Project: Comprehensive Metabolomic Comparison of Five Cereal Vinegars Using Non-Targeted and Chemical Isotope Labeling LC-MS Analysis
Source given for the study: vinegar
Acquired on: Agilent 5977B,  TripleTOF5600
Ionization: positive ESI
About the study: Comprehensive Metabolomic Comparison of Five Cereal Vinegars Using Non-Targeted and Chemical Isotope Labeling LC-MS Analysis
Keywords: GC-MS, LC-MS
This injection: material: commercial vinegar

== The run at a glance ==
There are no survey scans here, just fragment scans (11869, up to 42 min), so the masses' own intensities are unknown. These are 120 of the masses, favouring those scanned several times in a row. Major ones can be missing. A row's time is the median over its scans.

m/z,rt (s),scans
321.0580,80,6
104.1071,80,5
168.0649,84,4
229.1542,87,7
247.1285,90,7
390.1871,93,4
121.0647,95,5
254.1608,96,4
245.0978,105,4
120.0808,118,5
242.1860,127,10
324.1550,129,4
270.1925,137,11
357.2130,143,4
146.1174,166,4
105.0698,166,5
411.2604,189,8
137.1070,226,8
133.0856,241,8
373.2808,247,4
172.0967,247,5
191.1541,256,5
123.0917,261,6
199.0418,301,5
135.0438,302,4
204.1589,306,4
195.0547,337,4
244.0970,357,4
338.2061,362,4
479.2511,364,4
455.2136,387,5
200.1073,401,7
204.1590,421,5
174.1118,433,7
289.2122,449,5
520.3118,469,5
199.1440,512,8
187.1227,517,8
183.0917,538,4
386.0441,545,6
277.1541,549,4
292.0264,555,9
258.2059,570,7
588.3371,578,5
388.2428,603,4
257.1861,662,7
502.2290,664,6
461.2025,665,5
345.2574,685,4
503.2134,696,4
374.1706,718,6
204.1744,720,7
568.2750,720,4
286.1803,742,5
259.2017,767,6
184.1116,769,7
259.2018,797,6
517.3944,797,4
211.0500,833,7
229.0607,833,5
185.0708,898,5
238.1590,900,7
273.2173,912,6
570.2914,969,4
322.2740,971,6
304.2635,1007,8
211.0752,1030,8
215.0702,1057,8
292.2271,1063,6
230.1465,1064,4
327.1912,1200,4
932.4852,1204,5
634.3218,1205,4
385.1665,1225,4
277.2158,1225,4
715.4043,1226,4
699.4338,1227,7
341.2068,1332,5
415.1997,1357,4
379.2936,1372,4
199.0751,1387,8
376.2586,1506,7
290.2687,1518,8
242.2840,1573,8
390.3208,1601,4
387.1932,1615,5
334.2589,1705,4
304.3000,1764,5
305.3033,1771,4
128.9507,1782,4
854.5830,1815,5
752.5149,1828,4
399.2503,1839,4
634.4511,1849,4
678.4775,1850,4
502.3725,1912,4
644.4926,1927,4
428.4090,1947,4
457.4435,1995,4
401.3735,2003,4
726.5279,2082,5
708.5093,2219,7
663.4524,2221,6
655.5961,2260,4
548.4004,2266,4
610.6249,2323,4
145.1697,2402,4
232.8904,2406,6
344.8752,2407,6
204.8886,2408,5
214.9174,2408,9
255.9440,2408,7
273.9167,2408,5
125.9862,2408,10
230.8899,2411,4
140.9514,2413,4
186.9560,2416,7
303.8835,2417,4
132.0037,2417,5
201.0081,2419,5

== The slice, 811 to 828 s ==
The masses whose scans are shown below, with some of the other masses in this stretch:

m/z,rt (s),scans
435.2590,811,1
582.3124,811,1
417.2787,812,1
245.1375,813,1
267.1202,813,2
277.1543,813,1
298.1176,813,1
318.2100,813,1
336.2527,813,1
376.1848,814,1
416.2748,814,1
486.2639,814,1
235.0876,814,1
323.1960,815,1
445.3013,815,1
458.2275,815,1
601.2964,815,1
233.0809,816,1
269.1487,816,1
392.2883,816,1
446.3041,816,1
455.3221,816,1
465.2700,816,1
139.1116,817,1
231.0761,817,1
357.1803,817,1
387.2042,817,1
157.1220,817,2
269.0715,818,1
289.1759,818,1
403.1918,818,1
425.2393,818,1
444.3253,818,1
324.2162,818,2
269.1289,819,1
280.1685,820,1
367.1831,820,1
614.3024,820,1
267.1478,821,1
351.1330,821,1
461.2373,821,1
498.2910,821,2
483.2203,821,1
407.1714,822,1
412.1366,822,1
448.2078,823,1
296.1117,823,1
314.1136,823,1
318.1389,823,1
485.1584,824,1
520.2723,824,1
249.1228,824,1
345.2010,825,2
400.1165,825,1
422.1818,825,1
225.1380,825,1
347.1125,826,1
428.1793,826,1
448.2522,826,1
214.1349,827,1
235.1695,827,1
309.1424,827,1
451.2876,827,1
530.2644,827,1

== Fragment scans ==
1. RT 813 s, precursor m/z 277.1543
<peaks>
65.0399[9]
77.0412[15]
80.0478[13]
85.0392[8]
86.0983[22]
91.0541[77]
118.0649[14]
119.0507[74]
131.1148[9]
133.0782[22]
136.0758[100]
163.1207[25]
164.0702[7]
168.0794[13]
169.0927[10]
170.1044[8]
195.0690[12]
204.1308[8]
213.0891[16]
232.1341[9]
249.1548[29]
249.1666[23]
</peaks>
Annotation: Ion C15H21N2O3+, likely [M+H]+ of C15H20N2O3; structure open. Likely class: Carboxylic acids and derivatives.
Fragment ions:
  m/z 65.0399 C5H5+
  m/z 85.0392 C3H5N2O+
  m/z 91.0541 C7H7+
  m/z 118.0649 C8H8N+
  m/z 136.0758 C8H10NO+
  m/z 164.0702 C9H10NO2+
  m/z 232.1341 C14H18NO2+ loss of CH3NO
Chance of each structure for C15H20N2O3 [M+H]+:
  Cyclo(Tyr-Leu), CC(C)CC1NC(=O)C(Cc2ccc(O)cc2)NC1=O: 31%
  CCC(C)C1NC(=O)C(Cc2ccc(O)cc2)NC1=O: 6%
  something else: 63%

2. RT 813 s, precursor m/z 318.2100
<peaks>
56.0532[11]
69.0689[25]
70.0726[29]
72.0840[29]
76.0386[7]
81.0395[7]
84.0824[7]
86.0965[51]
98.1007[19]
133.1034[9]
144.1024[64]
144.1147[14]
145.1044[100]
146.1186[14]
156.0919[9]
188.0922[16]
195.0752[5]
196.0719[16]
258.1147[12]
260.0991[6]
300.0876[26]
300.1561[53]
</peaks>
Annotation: Low-mass fragments fit 146.1186 C7H16NO2+, 86.0965 C5H12N+, 76.0386 C2H6NO2+, 69.0689 C5H9+. Possible markers: 86.0965 (leucine or isoleucine immonium). Formula: undetermined. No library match.

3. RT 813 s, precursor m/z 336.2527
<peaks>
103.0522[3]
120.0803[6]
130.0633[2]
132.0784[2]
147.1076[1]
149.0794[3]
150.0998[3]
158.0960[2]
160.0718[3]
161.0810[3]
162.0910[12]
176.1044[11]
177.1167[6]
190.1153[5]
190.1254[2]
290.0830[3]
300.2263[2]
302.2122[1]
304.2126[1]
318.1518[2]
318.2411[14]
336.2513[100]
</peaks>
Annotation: Composition C20H34NO3+; not identified further.

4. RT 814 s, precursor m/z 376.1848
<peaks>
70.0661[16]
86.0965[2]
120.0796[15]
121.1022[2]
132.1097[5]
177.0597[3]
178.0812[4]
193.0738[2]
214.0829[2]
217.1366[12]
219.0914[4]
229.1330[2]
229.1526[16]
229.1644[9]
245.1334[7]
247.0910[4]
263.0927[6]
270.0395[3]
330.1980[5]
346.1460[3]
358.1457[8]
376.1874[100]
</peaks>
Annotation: Ion C17H27N3NaO5+, likely [M+Na]+ of C17H27N3O5; structure open. Another ion of the same compound would help confirm this.
Fragment ions:
  m/z 70.0661 C4H8N+
  m/z 86.0965 C5H12N+
  m/z 121.1022 C9H13+
  m/z 178.0812 C5H12N3O4+
  m/z 219.0914 C15H11N2+
  m/z 229.1526 C9H22N2NaO3+
  m/z 263.0927 C14H15O5+
  m/z 376.1874 precursor

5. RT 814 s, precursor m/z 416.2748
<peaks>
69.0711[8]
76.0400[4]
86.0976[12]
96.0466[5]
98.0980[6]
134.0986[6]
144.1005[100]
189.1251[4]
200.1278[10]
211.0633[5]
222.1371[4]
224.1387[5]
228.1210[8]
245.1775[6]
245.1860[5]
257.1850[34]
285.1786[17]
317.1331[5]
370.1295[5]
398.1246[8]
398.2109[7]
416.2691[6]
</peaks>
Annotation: Low-mass fragments fit 86.0976 C5H12N+, 69.0711 C5H9+. Formula: undetermined. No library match.

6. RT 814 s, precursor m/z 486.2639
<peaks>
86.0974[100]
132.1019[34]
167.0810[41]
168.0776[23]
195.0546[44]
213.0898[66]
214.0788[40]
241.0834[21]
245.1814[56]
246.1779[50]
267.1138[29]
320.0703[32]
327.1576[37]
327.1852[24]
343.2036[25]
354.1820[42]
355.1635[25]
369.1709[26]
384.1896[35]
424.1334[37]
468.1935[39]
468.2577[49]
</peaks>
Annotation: Ion formula probably C22H37N4O8+. The selected precursor is its M+1 isotope peak.

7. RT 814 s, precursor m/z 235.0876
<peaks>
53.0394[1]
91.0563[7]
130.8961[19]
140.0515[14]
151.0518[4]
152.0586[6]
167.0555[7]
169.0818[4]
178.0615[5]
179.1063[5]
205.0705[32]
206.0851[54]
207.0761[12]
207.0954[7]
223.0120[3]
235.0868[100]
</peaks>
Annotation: Ion formula probably C15H11N2O+. The call may need more than this one scan.

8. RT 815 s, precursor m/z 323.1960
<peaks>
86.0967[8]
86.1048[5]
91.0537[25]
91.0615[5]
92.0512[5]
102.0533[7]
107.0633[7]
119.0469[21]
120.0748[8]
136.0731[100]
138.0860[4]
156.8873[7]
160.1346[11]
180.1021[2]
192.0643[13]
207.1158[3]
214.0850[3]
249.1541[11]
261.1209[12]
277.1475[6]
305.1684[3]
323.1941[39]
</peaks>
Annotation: Low-mass fragments fit 160.1346 C8H18NO2+, 86.0967 C5H12N+. Ranked ion formulas (unconfirmed): C17H27N2O4+ 0.18. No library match.

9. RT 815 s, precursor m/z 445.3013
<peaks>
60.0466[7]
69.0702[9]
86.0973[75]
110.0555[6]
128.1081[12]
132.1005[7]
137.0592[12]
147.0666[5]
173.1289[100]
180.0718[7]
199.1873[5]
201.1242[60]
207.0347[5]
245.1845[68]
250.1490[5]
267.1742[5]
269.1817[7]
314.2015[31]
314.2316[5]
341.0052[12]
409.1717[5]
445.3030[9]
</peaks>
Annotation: Ion C21H41N4O6+, likely [M+H]+ of C21H40N4O6; structure open.
Fragment ions:
  m/z 69.0702 C5H9+
  m/z 86.0973 C5H12N+
  m/z 128.1081 C7H14NO+
  m/z 137.0592 C8H9O2+
  m/z 173.1289 C8H17N2O2+
  m/z 201.1242 C9H17N2O3+
  m/z 207.0347 C4H7N4O6+
  m/z 245.1845 C12H25N2O3+
  m/z 267.1742 C19H23O+
  m/z 269.1817 C9H25N4O5+
  m/z 314.2316 C17H32NO4+
  m/z 445.3030 precursor

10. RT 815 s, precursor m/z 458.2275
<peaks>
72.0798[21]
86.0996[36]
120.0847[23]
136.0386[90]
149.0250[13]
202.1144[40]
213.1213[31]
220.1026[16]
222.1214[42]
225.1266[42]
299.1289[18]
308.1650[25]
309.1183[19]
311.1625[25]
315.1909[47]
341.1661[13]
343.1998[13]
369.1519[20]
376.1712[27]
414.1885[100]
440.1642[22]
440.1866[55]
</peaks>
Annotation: Low-mass fragments fit 72.0798 C4H10N+. Formula: undetermined. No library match.

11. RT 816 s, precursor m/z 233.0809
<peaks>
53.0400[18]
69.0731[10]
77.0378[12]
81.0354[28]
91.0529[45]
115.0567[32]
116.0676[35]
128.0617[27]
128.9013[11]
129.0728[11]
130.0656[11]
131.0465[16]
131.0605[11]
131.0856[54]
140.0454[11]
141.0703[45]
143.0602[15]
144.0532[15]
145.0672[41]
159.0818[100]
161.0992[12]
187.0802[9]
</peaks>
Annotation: Composition C13H13O4+; not identified further.

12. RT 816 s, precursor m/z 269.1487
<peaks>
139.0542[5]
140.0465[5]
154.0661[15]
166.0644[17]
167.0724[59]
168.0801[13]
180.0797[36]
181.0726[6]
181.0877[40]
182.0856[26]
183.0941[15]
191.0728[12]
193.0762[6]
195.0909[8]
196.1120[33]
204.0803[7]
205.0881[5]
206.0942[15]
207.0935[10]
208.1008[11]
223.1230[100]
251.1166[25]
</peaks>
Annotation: Probably not a sample metabolite as such: calcium adduct ion, CaC13H27NS+.

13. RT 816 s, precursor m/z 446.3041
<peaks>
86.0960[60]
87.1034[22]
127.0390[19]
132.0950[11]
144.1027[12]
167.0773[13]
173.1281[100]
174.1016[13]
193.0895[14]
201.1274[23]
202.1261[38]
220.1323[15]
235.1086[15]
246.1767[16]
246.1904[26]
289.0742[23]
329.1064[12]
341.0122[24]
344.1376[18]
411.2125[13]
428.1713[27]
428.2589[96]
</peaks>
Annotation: Ion C21H41N4O6+, likely [M+H]+ of C21H40N4O6; structure open. The selected precursor is its M+1 isotope peak.

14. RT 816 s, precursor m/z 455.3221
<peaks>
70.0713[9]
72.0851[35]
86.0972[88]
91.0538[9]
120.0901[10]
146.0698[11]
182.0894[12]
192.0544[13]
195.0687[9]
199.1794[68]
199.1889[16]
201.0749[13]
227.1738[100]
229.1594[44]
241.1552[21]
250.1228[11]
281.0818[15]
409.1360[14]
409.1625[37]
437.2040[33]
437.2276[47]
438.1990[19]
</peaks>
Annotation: Ion formula probably C23H43N4O5+.
Fragment ions:
  m/z 86.0972 C5H12N+
  m/z 91.0538 C7H7+
  m/z 199.1794 C11H23N2O+
  m/z 201.0749 C9H13O5+
  m/z 227.1738 C12H23N2O2+
  m/z 229.1594 C16H21O+
  m/z 241.1552 C12H21N2O3+
  m/z 250.1228 C17H16NO+
Chance of each structure for C23H42N4O5 [M+H]+:
  Ile-Ile-Ile-Pro, CCC(C)C(N)C(=O)NC(C(=O)NC(C(=O)N1CCCC1C(=O)O)C(C)CC)C(C)CC: 19%
  CC(C)CC(N)C(=O)NC(CC(C)C)C(=O)NC(CC(C)C)C(=O)N1CCCC1C(=O)O: 11%
  something else: 70%

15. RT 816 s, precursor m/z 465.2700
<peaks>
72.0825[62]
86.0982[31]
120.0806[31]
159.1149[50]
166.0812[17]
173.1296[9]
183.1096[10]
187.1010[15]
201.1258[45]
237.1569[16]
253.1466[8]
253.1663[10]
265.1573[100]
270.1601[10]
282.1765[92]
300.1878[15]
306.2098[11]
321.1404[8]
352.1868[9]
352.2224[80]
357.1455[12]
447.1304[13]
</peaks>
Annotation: Low-mass fragments fit 120.0806 C8H10N+. Possible markers: 120.0806 (phenylalanine immonium). Formula: undetermined. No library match.

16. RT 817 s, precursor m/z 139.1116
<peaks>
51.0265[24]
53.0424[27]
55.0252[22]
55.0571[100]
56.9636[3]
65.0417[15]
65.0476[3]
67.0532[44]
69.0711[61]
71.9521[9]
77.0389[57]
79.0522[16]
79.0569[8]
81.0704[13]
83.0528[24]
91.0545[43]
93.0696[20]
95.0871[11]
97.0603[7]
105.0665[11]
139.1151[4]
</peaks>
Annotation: Ion C9H15O+, likely [M+H]+ of C9H14O; structure open. Much of the strong signal is not assigned to this ion.

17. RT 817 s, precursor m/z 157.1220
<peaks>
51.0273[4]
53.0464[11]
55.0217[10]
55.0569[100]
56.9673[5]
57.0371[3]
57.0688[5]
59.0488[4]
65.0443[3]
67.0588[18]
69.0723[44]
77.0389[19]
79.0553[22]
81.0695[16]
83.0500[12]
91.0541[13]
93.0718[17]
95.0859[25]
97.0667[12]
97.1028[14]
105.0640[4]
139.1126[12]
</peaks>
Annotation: Ion C9H17O2+, likely [M+H]+ of C9H16O2; structure open. Much of the strong signal is not assigned to this ion.

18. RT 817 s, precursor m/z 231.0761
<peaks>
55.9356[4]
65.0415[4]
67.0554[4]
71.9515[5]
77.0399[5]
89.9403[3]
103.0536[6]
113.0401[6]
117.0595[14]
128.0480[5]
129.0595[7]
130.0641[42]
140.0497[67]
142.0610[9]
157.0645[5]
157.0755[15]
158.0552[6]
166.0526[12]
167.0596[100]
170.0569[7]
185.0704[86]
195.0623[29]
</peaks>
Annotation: Ion C12H11N2O3+, likely [M+H]+ of C12H10N2O3; structure open.
Fragment ions:
  m/z 77.0399 C6H5+
  m/z 103.0536 C8H7+
  m/z 130.0641 C9H8N+
  m/z 140.0497 C10H6N+ loss of C2H5NO3
  m/z 157.0645 C11H9O+ loss of CH2N2O2
  m/z 157.0755 C10H9N2+ loss of C2H2O3
  m/z 167.0596 C11H7N2+ loss of CH2O2 + H2O
  m/z 185.0704 C11H9N2O+ loss of CH2O2
Chance of each structure for C12H10N2O3 [M+H]+:
  O=C1NC(C(=O)O)Cc2c1[nH]c1ccccc21: 21%
  O=C1NC(C(=O)O)Cc2c[nH]c3cccc1c23: 17%
  something else: 62%

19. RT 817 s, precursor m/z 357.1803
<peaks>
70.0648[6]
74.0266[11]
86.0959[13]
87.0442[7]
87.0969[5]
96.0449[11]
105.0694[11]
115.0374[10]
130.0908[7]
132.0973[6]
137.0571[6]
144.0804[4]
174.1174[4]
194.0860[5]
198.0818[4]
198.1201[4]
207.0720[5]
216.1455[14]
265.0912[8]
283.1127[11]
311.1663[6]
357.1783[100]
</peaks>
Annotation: Low-mass fragments fit 87.0442 C4H7O2+, 86.0959 C5H12N+, 70.0648 C4H8N+. Possible markers: 86.0959 (leucine or isoleucine immonium), 70.0648 (proline immonium). Formula: undetermined. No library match.

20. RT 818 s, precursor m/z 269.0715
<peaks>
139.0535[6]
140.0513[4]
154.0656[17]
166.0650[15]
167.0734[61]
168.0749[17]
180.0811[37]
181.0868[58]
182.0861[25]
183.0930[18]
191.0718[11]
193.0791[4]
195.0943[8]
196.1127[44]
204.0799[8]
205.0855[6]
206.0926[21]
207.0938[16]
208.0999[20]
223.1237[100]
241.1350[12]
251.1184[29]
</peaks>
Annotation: Probably not a sample metabolite as such: calcium adduct ion, CaC8H20NO4Cl+.

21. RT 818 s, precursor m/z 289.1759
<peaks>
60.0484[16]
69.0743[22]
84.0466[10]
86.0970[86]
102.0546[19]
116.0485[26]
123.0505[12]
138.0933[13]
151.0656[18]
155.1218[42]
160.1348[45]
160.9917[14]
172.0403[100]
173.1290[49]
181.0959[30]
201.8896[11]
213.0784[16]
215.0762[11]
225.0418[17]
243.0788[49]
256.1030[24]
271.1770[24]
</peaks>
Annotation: Neutral losses: C5H7NO3 to 160.1348, C8H13NO5 to 86.0970. Low-mass fragments fit 102.0546 C4H8NO2+, 86.0970 C5H12N+. Possible markers: 86.0970 (leucine or isoleucine immonium). Formula: undetermined. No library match.

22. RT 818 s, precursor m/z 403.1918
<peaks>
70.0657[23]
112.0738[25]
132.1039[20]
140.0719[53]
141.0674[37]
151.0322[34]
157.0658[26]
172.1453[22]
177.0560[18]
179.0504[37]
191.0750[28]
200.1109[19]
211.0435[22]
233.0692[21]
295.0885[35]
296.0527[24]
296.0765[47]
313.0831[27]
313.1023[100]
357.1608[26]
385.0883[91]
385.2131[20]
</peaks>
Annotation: Low-mass fragments fit 140.0719 C7H10NO2+, 70.0657 C4H8N+. Possible markers: 70.0657 (proline immonium). Formula: undetermined. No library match.

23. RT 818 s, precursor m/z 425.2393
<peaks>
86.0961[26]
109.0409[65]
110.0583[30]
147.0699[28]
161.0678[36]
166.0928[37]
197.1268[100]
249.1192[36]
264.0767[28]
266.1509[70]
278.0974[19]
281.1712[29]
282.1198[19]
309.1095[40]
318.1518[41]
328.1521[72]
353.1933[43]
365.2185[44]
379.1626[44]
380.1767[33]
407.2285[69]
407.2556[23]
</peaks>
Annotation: Neutral losses: H2O to 407.2285, C2H4O2 to 365.2185. Low-mass fragments fit 86.0961 C5H12N+. Possible markers: 86.0961 (leucine or isoleucine immonium). Formula: undetermined. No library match.

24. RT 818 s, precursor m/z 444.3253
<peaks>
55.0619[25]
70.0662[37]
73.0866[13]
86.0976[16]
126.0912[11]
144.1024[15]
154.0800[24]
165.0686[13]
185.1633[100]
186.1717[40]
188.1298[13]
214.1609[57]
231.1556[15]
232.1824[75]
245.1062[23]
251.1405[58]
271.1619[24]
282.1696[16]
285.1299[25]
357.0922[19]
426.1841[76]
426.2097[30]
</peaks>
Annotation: Low-mass fragments fit 86.0976 C5H12N+, 70.0662 C4H8N+. Possible markers: 86.0976 (leucine or isoleucine immonium), 70.0662 (proline immonium). Formula: undetermined. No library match.

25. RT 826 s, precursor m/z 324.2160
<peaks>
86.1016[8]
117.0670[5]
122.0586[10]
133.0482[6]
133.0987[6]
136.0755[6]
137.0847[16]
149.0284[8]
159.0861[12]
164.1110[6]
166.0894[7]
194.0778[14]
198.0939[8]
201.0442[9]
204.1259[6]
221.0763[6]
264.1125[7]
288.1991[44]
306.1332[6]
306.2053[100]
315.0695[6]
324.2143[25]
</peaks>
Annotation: Ion C18H30NO4+, likely [M+H]+ of C18H29NO4; structure open.
Fragment ions:
  m/z 136.0755 C8H10NO+
  m/z 306.2053 C18H28NO3+ loss of H2O
  m/z 324.2143 precursor

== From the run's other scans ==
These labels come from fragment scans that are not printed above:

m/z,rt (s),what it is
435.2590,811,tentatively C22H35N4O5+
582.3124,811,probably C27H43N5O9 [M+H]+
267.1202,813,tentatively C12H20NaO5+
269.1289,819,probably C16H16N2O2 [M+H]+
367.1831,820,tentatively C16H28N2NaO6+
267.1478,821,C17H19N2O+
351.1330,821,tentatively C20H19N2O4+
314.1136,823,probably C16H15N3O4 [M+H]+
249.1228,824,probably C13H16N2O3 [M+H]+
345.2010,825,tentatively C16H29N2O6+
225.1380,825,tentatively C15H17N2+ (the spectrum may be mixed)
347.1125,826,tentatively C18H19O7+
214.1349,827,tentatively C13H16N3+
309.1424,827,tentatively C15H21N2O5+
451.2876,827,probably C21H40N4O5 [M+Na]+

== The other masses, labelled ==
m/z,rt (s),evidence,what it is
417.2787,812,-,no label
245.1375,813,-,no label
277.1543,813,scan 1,probably C15H20N2O3 [M+H]+
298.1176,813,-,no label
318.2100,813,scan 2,no label
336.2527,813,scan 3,probably C20H34NO3+
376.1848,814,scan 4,probably C17H27N3O5 [M+Na]+
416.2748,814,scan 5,no label
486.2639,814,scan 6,perhaps an isotope peak of C22H37N4O8+
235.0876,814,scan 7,tentatively C15H11N2O+
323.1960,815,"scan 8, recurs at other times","no label (perhaps background, or a peak's tail)"
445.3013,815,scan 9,probably C21H40N4O6 [M+H]+
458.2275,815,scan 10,no label
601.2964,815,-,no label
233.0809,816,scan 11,probably C13H13O4+
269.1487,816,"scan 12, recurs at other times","probably a calcium adduct ion (perhaps background, or a peak's tail)"
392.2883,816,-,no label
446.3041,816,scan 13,perhaps an isotope peak of C21H41N4O6+
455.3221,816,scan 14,tentatively C23H43N4O5+
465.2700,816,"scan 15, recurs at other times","no label (perhaps background, or a peak's tail)"
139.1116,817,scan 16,probably C9H14O [M+H]+ (the spectrum may be mixed)
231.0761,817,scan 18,probably C12H10N2O3 [M+H]+
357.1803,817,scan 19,no label
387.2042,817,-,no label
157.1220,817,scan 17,probably C9H16O2 [M+H]+ (the spectrum may be mixed)
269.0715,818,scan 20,probably a calcium adduct ion
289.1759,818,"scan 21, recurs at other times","no label (perhaps background, or a peak's tail)"
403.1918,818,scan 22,no label
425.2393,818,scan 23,no label
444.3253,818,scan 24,no label
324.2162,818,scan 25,probably C18H29NO4 [M+H]+
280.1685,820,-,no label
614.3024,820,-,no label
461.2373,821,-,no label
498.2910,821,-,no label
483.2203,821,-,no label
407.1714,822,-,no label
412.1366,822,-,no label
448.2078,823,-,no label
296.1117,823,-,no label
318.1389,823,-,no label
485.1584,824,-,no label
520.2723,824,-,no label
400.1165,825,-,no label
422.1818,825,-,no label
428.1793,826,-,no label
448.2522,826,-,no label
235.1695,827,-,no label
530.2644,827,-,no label